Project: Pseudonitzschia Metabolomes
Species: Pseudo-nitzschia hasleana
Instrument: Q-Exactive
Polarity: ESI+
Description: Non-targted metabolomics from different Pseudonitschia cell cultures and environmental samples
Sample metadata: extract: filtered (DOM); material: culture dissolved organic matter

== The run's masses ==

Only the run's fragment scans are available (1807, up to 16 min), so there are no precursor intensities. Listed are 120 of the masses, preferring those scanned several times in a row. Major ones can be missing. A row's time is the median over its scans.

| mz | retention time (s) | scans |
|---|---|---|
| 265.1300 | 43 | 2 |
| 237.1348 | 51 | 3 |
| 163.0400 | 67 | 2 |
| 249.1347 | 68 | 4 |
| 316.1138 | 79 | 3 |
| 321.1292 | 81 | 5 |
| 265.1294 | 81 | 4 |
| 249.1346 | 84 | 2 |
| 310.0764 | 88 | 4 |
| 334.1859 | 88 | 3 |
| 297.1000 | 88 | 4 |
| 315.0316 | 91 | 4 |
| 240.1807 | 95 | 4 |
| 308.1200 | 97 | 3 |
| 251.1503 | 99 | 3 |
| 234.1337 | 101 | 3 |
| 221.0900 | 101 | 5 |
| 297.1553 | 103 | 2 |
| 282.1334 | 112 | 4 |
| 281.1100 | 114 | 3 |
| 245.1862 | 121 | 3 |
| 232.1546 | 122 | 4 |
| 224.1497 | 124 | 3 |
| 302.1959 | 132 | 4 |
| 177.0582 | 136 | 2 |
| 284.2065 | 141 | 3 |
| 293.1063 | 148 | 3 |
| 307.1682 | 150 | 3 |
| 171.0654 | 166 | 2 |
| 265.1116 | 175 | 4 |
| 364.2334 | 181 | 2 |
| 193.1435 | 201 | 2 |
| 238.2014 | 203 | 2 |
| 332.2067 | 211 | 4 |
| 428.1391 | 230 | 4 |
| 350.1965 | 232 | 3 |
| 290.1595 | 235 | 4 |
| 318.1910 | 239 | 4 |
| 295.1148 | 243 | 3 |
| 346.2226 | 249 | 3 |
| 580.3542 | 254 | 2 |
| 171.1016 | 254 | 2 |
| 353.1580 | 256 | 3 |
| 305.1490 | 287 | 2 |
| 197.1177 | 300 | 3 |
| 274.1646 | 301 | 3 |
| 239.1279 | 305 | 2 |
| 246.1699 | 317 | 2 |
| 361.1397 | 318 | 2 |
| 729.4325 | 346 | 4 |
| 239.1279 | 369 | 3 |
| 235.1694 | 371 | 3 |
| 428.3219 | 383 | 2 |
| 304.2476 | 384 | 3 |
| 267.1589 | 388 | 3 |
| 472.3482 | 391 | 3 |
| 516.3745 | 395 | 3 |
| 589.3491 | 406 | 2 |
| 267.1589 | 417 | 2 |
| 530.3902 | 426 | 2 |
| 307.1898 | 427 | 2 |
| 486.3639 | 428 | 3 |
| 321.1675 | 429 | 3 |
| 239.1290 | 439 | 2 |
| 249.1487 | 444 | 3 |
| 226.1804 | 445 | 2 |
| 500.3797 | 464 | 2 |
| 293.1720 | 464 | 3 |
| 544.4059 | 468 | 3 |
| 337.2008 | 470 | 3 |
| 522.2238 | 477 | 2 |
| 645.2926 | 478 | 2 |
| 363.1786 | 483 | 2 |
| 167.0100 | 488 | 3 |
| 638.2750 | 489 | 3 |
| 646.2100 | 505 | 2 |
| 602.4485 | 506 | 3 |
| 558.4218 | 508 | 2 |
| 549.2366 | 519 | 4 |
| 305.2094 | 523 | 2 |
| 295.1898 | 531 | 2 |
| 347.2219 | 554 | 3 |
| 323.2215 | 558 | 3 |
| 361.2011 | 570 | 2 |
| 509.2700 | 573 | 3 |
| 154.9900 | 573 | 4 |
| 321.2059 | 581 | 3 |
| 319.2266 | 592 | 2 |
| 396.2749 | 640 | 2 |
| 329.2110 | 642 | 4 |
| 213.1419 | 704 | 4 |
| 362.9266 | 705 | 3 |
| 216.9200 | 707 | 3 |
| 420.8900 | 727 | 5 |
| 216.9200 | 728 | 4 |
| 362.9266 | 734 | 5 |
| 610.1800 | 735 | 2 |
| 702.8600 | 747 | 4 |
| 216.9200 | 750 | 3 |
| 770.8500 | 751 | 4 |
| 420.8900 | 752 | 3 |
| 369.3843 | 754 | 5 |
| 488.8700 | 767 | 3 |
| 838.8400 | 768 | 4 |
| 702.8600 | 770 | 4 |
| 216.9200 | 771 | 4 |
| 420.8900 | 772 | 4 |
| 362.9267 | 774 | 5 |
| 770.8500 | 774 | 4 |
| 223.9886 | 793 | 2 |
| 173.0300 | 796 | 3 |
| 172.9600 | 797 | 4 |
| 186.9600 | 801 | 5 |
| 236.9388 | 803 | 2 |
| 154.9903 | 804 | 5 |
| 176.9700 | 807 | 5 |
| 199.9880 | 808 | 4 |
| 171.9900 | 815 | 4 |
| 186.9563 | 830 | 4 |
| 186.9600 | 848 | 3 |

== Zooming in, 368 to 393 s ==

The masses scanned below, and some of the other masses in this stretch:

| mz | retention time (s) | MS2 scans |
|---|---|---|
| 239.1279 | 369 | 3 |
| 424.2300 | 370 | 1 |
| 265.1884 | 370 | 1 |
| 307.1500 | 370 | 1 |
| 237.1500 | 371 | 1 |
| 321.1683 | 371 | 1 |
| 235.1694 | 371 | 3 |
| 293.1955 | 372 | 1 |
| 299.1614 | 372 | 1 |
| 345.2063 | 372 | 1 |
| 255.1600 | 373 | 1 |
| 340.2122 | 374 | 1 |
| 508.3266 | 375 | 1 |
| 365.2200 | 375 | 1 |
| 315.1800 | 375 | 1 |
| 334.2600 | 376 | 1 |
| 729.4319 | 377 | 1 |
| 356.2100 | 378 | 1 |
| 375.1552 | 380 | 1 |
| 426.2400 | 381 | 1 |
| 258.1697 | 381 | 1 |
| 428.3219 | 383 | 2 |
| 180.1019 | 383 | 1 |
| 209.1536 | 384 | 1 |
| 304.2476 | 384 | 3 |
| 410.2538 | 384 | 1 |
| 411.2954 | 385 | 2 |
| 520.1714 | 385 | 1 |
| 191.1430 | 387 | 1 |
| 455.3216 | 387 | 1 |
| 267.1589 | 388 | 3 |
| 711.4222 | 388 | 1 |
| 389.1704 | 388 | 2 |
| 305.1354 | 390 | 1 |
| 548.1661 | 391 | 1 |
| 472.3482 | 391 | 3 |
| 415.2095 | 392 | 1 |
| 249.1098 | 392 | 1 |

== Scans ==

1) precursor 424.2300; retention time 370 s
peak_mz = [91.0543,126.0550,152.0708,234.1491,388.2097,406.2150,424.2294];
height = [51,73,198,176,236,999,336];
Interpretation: Losses from the precursor: 2 H2O to 388.2097. Fragments with one fitting formula: 152.0708 C8H10NO2+, 126.0550 C6H8NO2+, 91.0543 C7H7+.

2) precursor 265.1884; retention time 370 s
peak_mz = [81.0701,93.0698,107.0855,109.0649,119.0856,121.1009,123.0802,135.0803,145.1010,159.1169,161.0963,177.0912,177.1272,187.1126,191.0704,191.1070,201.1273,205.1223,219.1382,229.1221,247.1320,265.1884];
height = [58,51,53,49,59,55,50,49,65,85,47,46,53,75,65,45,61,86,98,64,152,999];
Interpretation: Fragments with one fitting formula: 81.0701 C6H9+.

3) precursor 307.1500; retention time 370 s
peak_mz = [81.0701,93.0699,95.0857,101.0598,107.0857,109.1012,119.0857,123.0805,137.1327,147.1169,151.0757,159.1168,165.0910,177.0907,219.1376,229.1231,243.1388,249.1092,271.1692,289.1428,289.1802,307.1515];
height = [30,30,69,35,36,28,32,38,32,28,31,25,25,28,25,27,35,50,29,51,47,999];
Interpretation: Ion formula probably C15H24NaO5+. (p = 0.72).
Peaks: 307.1515: precursor; 249.1092: C12H18NaO4+; 229.1231: C15H17O2+; 219.1376: C14H19O2+; 177.0907: C11H13O2+; 165.0910: C10H13O2+; 159.1168: C12H15+; 151.0757: C9H11O2+; 147.1169: C11H15+; 137.1327: C10H17+; 123.0805: C8H11O+; 119.0857: C9H11+; 109.1012: C8H13+; 107.0857: C8H11+; 101.0598: C5H9O2+; 95.0857: C7H11+; 93.0699: C7H9+; 81.0701: C6H9+

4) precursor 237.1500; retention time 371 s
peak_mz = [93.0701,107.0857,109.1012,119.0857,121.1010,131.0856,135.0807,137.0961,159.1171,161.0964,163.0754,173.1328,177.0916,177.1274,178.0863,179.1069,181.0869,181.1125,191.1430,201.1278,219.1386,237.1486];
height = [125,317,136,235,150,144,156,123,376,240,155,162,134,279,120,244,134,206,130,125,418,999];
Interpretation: Losses from the precursor: H2O to 219.1386, 2 H2O to 201.1278, C4H8 to 181.0869, CH2O2 + H2O to 173.1328. Fragments with one fitting formula: 173.1328 C13H17+, 159.1171 C12H15+, 137.0961 C9H13O+, 135.0807 C9H11O+, 131.0856 C10H11+, 121.1010 C9H13+, 119.0857 C9H11+, 109.1012 C8H13+, 107.0857 C8H11+, 93.0701 C7H9+.

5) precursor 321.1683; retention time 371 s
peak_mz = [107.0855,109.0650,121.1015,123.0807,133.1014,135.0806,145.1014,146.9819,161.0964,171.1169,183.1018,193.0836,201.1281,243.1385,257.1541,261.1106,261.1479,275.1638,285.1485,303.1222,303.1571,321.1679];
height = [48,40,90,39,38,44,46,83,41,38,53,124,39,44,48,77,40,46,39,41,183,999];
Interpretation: Likely formula C16H26O5 ([M+Na]+, ion C16H26NaO5+). A better scan would help confirm this. (p = 0.73).
Peaks: 321.1679: precursor; 303.1571: C16H24NaO4+; 261.1479: C16H21O3+; 261.1106: C13H18NaO4+; 243.1385: C16H19O2+; 201.1281: C14H17O+; 193.0836: C9H14NaO3+; 183.1018: C10H15O3+; 171.1169: C13H15+; 161.0964: C11H13O+; 145.1014: C11H13+; 135.0806: C9H11O+; 133.1014: C10H13+; 123.0807: C8H11O+; 121.1015: C9H13+; 109.0650: C7H9O+; 107.0855: C8H11+

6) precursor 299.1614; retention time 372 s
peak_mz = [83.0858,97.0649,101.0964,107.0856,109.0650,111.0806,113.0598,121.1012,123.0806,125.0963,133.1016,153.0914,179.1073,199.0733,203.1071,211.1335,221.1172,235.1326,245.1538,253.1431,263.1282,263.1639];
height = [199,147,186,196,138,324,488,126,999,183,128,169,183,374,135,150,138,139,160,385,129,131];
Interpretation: Fragments with one fitting formula: 153.0914 C9H13O2+, 133.1016 C10H13+, 125.0963 C8H13O+, 123.0806 C8H11O+, 121.1012 C9H13+, 113.0598 C6H9O2+, 111.0806 C7H11O+, 109.0650 C7H9O+, 107.0856 C8H11+, 101.0964 C6H13O+, 97.0649 C6H9O+, 83.0858 C6H11+.

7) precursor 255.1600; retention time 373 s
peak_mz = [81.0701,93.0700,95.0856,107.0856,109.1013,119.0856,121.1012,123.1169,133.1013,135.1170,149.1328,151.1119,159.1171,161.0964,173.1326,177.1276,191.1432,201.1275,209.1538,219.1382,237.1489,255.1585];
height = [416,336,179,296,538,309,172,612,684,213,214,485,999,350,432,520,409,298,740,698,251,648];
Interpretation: Likely formula C14H22O4 ([M+H]+, ion C14H23O4+). (p = 0.85).
Chance of each structure for C14H22O4 [M+H]+: 11% CC1CCC2C(C)OC3OC4(C)CCC1C32OO4; 89% none of these
Peaks: 255.1585: precursor; 237.1489: C14H21O3+; 219.1382: C14H19O2+; 209.1538: C13H21O2+; 201.1275: C14H17O+; 191.1432: C13H19O+; 177.1276: C12H17O+; 173.1326: C13H17+; 161.0964: C11H13O+; 159.1171: C12H15+; 151.1119: C10H15O+; 149.1328: C11H17+; 135.1170: C10H15+; 133.1013: C10H13+; 123.1169: C9H15+; 121.1012: C9H13+; 119.0856: C9H11+; 109.1013: C8H13+; 107.0856: C8H11+; 95.0856: C7H11+; 93.0700: C7H9+; 81.0701: C6H9+

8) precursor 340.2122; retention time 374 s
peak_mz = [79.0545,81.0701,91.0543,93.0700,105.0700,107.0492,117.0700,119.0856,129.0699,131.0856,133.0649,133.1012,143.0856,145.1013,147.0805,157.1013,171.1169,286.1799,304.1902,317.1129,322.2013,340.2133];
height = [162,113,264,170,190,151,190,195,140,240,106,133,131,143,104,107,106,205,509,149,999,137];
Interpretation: Ion formula C18H30NO5+; adduct and structure open. (p = 1.00).
Peaks: 340.2133: precursor; 322.2013: C18H28NO4+; 304.1902: C18H26NO3+; 286.1799: C18H24NO2+; 171.1169: C13H15+; 157.1013: C12H13+; 147.0805: C10H11O+; 145.1013: C11H13+; 143.0856: C11H11+; 133.1012: C10H13+; 133.0649: C9H9O+; 131.0856: C10H11+; 129.0699: C10H9+; 119.0856: C9H11+; 117.0700: C9H9+; 107.0492: C7H7O+; 105.0700: C8H9+; 93.0700: C7H9+; 91.0543: C7H7+; 81.0701: C6H9+; 79.0545: C6H7+

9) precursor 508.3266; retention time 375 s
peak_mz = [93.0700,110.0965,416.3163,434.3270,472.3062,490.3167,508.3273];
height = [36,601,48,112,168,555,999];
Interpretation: Ion formula C28H46NO7+; adduct and structure open. (p = 1.00).
Peaks: 508.3273: precursor; 490.3167: C28H44NO6+; 472.3062: C28H42NO5+; 434.3270: C26H44NO4+; 416.3163: C26H42NO3+; 110.0965: C7H12N+; 93.0700: C7H9+

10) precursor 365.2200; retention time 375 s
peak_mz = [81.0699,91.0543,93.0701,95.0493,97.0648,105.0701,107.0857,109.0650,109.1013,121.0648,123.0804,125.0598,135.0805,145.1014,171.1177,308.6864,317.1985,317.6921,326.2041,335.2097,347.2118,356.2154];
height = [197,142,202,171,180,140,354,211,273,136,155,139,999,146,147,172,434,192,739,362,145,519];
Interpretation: Losses from the precursor: CH2O to 335.2097. Fragments with one fitting formula: 145.1014 C11H13+, 135.0805 C9H11O+, 125.0598 C7H9O2+, 123.0804 C8H11O+, 121.0648 C8H9O+, 109.1013 C8H13+, 109.0650 C7H9O+, 107.0857 C8H11+, 105.0701 C8H9+, 97.0648 C6H9O+, 95.0493 C6H7O+, 93.0701 C7H9+, 91.0543 C7H7+, 81.0699 C6H9+.

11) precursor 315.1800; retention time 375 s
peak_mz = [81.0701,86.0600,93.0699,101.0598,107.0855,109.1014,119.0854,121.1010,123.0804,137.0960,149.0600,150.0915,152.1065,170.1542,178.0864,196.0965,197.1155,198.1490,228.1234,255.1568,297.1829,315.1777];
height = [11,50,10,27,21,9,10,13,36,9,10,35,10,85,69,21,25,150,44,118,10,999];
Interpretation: Fragments with one fitting formula: 170.1542 C10H20NO+, 150.0915 C9H12NO+, 137.0960 C9H13O+, 123.0804 C8H11O+, 121.1010 C9H13+, 119.0854 C9H11+, 109.1014 C8H13+, 107.0855 C8H11+, 101.0598 C5H9O2+, 93.0699 C7H9+, 86.0600 C4H8NO+, 81.0701 C6H9+.

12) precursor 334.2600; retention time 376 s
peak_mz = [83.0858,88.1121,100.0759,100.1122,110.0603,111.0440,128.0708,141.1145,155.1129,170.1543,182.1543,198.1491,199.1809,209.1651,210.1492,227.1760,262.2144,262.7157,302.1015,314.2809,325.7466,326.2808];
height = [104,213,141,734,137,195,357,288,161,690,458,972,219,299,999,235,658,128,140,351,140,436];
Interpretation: Candidate ion formulas, none certain: C17H36NO5+, score 0.09. Fragments with one fitting formula: 170.1543 C10H20NO+, 128.0708 C6H10NO2+, 111.0440 C6H7O2+, 110.0603 C6H8NO+, 100.1122 C6H14N+, 100.0759 C5H10NO+, 88.1121 C5H14N+, 83.0858 C6H11+.

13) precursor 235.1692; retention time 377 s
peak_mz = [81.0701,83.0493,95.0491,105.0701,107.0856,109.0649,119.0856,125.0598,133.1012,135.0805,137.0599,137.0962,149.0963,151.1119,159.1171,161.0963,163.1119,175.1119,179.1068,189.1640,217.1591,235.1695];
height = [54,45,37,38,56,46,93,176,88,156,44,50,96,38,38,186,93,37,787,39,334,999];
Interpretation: Likely formula C15H22O2 ([M+H]+, ion C15H23O2+). (p = 0.76).
Peaks: 235.1695: precursor; 217.1591: C15H21O+; 189.1640: C14H21+; 179.1068: C11H15O2+; 175.1119: C12H15O+; 163.1119: C11H15O+; 161.0963: C11H13O+; 159.1171: C12H15+; 151.1119: C10H15O+; 149.0963: C10H13O+; 137.0962: C9H13O+; 137.0599: C8H9O2+; 135.0805: C9H11O+; 133.1012: C10H13+; 125.0598: C7H9O2+; 119.0856: C9H11+; 109.0649: C7H9O+; 107.0856: C8H11+; 105.0701: C8H9+; 95.0491: C6H7O+; 83.0493: C5H7O+; 81.0701: C6H9+

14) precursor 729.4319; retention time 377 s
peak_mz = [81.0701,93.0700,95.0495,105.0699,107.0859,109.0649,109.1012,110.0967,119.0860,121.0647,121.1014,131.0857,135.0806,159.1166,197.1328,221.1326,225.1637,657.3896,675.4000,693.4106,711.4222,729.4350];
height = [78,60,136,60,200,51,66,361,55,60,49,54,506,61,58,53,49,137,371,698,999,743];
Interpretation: Likely formula C40H60N2O10 ([M+H]+, ion C40H61N2O10+). (p = 0.75).
Peaks: 729.4350: precursor; 711.4222: C40H59N2O9+; 693.4106: C40H57N2O8+; 675.4000: C40H55N2O7+; 657.3896: C40H53N2O6+; 225.1637: C17H21+; 221.1326: C17H17+; 197.1328: C15H17+; 159.1166: C12H15+; 135.0806: C9H11O+; 131.0857: C10H11+; 121.1014: C9H13+; 121.0647: C8H9O+; 119.0860: C9H11+; 110.0967: C7H12N+; 109.1012: C8H13+; 109.0649: C7H9O+; 107.0859: C8H11+; 105.0699: C8H9+; 95.0495: C6H7O+; 93.0700: C7H9+; 81.0701: C6H9+

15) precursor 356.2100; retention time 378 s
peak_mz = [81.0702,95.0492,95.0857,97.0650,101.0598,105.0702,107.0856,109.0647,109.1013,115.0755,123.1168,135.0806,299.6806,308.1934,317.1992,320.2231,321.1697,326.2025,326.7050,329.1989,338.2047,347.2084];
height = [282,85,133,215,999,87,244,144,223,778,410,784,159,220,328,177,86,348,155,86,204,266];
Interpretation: Candidate ion formulas, none certain: C18H31ClN3O2+, score 0.11. Fragments with one fitting formula: 135.0806 C9H11O+, 123.1168 C9H15+, 115.0755 C6H11O2+, 109.1013 C8H13+, 109.0647 C7H9O+, 107.0856 C8H11+, 105.0702 C8H9+, 101.0598 C5H9O2+, 97.0650 C6H9O+, 95.0857 C7H11+, 95.0492 C6H7O+, 81.0702 C6H9+.

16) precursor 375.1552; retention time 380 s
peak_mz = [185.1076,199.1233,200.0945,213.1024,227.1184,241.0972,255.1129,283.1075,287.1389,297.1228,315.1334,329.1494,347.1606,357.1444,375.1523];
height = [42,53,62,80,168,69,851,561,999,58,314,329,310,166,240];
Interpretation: Likely formula C19H22N2O6 ([M+H]+, ion C19H23N2O6+). (p = 0.91).
Chance of each structure for C19H22N2O6 [M+H]+: 8% COC(=O)CCc1c(C=O)[nH]c(C=C2NC(=O)C(CCC(=O)O)=C2C)c1C (in silico); 4% Cc1c(C=O)[nH]c(Cc2[nH]c(C=O)c(C)c2CCC(=O)O)c1CCC(=O)O; 3% COC(=O)CCc1c(C=C2NC(=O)C(C)=C2CCC(=O)O)[nH]c(C=O)c1C (in silico); 3% COC(=O)CCC1=C(C)C(=O)NC1=Cc1[nH]c(C=O)c(C)c1CCC(=O)O (in silico); 82% none of these
Peaks: 375.1523: precursor; 357.1444: C19H21N2O5+; 347.1606: C18H23N2O5+; 329.1494: C18H21N2O4+; 315.1334: C17H19N2O4+; 297.1228: C17H17N2O3+; 287.1389: C16H19N2O3+; 283.1075: C16H15N2O3+; 255.1129: C15H15N2O2+; 241.0972: C14H13N2O2+; 227.1184: C14H15N2O+; 213.1024: C13H13N2O+; 199.1233: C13H15N2+; 185.1076: C12H13N2+

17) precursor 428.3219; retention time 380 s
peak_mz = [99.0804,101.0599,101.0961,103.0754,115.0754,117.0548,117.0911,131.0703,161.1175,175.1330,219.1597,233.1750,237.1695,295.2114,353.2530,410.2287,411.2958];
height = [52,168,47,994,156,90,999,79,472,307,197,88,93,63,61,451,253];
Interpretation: Likely formula C20H42O8 ([M+NH4]+, ion C20H46NO8+). (p = 0.97).
Peaks: 411.2958: C20H43O8+; 353.2530: C17H37O7+; 295.2114: C14H31O6+; 237.1695: C11H25O5+; 233.1750: C12H25O4+; 219.1597: C11H23O4+; 175.1330: C9H19O3+; 161.1175: C8H17O3+; 131.0703: C6H11O3+; 117.0911: C6H13O2+; 117.0548: C5H9O3+; 115.0754: C6H11O2+; 103.0754: C5H11O2+; 101.0961: C6H13O+; 101.0599: C5H9O2+; 99.0804: C6H11O+

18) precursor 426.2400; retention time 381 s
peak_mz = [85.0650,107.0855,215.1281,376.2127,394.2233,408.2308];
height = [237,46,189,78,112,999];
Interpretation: Ion formula probably C23H37ClNO4+. (p = 0.57).
Chance of each structure for C23H36ClNO4 [M+H]+: 12% CC(=CCC1CCCC2(CCCC2C(C)C=CC(O)C=C(Cl)CCO)N1)C(=O)O; 88% none of these
Peaks: 408.2308: C23H35ClNO3+; 215.1281: C11H19O4+; 107.0855: C8H11+; 85.0650: C5H9O+

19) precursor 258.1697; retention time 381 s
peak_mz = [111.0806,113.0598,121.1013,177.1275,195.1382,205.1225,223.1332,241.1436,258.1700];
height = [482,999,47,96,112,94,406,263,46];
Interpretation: Ion formula C13H24NO4+; adduct and structure open. (p = 1.00). Likely class: Lactones.
Peaks: 258.1700: precursor; 241.1436: C13H21O4+; 223.1332: C13H19O3+; 205.1225: C13H17O2+; 195.1382: C12H19O2+; 177.1275: C12H17O+; 121.1013: C9H13+; 113.0598: C6H9O2+; 111.0806: C7H11O+

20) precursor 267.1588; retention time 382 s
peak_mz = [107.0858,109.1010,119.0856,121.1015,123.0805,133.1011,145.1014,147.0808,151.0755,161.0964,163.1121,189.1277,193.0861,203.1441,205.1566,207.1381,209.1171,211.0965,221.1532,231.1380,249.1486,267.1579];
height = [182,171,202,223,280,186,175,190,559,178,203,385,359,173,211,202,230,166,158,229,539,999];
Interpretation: Ion formula C15H23O4+; adduct and structure open. (p = 1.00).
Peaks: 267.1579: precursor; 249.1486: C15H21O3+; 231.1380: C15H19O2+; 221.1532: C14H21O2+; 211.0965: C11H15O4+; 209.1171: C12H17O3+; 207.1381: C13H19O2+; 203.1441: C14H19O+; 193.0861: C11H13O3+; 189.1277: C13H17O+; 163.1121: C11H15O+; 161.0964: C11H13O+; 151.0755: C9H11O2+; 147.0808: C10H11O+; 145.1014: C11H13+; 133.1011: C10H13+; 123.0805: C8H11O+; 121.1015: C9H13+; 119.0856: C9H11+; 109.1010: C8H13+; 107.0858: C8H11+

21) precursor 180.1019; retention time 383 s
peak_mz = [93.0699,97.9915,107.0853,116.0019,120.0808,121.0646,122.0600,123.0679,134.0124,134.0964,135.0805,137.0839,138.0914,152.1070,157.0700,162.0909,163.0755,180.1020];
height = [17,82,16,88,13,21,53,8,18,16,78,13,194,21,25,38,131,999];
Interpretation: Likely formula C10H13NO2 ([M+H]+, ion C10H14NO2+). (p = 0.85).
Peaks: 180.1020: precursor; 163.0755: C10H11O2+; 162.0909: C10H12NO+; 152.1070: C9H14NO+; 138.0914: C8H12NO+; 135.0805: C9H11O+; 134.0964: C9H12N+; 122.0600: C7H8NO+; 121.0646: C8H9O+; 120.0808: C8H10N+; 107.0853: C8H11+; 93.0699: C7H9+

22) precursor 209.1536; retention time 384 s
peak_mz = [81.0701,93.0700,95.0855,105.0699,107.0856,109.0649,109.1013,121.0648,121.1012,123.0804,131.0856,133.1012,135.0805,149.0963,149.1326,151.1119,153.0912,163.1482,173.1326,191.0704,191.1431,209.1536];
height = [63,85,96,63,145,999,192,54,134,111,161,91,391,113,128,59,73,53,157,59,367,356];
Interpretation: Ion formula C13H21O2+; adduct and structure open. (p = 1.00).
Peaks: 209.1536: precursor; 191.1431: C13H19O+; 173.1326: C13H17+; 163.1482: C12H19+; 153.0912: C9H13O2+; 151.1119: C10H15O+; 149.1326: C11H17+; 149.0963: C10H13O+; 135.0805: C9H11O+; 133.1012: C10H13+; 131.0856: C10H11+; 123.0804: C8H11O+; 121.1012: C9H13+; 121.0648: C8H9O+; 109.1013: C8H13+; 109.0649: C7H9O+; 107.0856: C8H11+; 105.0699: C8H9+; 95.0855: C7H11+; 93.0700: C7H9+; 81.0701: C6H9+

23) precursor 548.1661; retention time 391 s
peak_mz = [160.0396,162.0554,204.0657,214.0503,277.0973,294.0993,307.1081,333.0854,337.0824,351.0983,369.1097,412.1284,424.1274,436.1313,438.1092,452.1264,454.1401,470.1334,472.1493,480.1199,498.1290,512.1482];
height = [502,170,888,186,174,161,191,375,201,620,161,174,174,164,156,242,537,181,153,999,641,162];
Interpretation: Ion formula probably C28H26N3O9+. (p = 0.53).
Peaks: 498.1290: C27H20N3O7+; 480.1199: C27H18N3O6+; 472.1493: C26H22N3O6+; 470.1334: C23H22N2O9+•; 454.1401: C26H20N3O5+; 438.1092: C25H16N3O5+; 424.1274: C22H20N2O7+•; 412.1284: C24H18N3O4+; 369.1097: C19H17N2O6+; 351.0983: C19H15N2O5+; 337.0824: C18H13N2O5+; 333.0854: C16H15NO7+•; 307.1081: C18H15N2O3+; 294.0993: C17H14N2O3+•; 277.0973: C17H13N2O2+; 214.0503: C12H8NO3+; 204.0657: C11H10NO3+; 162.0554: C9H8NO2+; 160.0396: C9H6NO2+

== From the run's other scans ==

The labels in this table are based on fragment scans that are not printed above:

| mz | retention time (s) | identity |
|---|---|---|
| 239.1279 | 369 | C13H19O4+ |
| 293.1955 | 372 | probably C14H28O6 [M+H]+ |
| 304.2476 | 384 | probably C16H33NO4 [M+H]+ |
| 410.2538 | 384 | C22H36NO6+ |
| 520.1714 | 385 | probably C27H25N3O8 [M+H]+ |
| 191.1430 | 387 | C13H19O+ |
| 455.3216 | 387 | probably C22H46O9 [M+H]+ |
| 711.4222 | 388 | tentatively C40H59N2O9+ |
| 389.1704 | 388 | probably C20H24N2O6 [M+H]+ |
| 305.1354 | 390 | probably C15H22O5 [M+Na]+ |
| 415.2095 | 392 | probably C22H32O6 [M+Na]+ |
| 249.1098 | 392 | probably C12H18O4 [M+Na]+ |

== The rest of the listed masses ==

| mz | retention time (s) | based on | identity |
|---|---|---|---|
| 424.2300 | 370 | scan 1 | unassigned |
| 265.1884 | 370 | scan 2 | unassigned |
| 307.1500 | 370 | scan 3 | tentatively C15H24NaO5+ |
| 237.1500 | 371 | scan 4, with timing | probably [M+H-H2O]+ of the molecule that gives 255.1600 (C14H22O4) |
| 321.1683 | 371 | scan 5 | probably C16H26O5 [M+Na]+ |
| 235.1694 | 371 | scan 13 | probably C15H22O2 [M+H]+ |
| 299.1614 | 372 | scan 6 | unassigned |
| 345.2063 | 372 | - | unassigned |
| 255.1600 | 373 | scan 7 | probably C14H22O4 [M+H]+ |
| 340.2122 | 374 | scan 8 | C18H30NO5+ |
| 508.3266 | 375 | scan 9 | C28H46NO7+ |
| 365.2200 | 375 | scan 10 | unassigned |
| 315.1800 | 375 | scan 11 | unassigned |
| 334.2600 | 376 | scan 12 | unassigned |
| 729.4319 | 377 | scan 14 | probably C40H60N2O10 [M+H]+ |
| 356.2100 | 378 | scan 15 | unassigned |
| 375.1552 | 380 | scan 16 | probably C19H22N2O6 [M+H]+ |
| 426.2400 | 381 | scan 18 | tentatively C23H37ClNO4+ |
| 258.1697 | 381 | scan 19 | C13H24NO4+ |
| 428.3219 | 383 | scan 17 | probably C20H42O8 [M+NH4]+ |
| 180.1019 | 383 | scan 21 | probably C10H13NO2 [M+H]+ |
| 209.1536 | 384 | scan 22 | C13H21O2+ |
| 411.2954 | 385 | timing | probably [M+H]+ of the molecule that gives 428.3219 (C20H42O8) |
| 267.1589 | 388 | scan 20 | C15H23O4+ |
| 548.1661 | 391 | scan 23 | tentatively C28H26N3O9+ |
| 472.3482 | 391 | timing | probably [M+NH4]+ of the molecule that gives 455.3216 (C22H46O9) |

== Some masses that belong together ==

- At 373 s, 2 masses probably come from one molecule, C14H22O4: 255.1600 [M+H]+ and 237.1500 [M+H-H2O]+.
- At 383 s, 2 masses probably come from one molecule, C20H42O8: 428.3219 [M+NH4]+ and 411.2954 [M+H]+.
- At 387 s, 2 masses probably come from one molecule, C22H46O9: 455.3216 [M+H]+ and 472.3482 [M+NH4]+.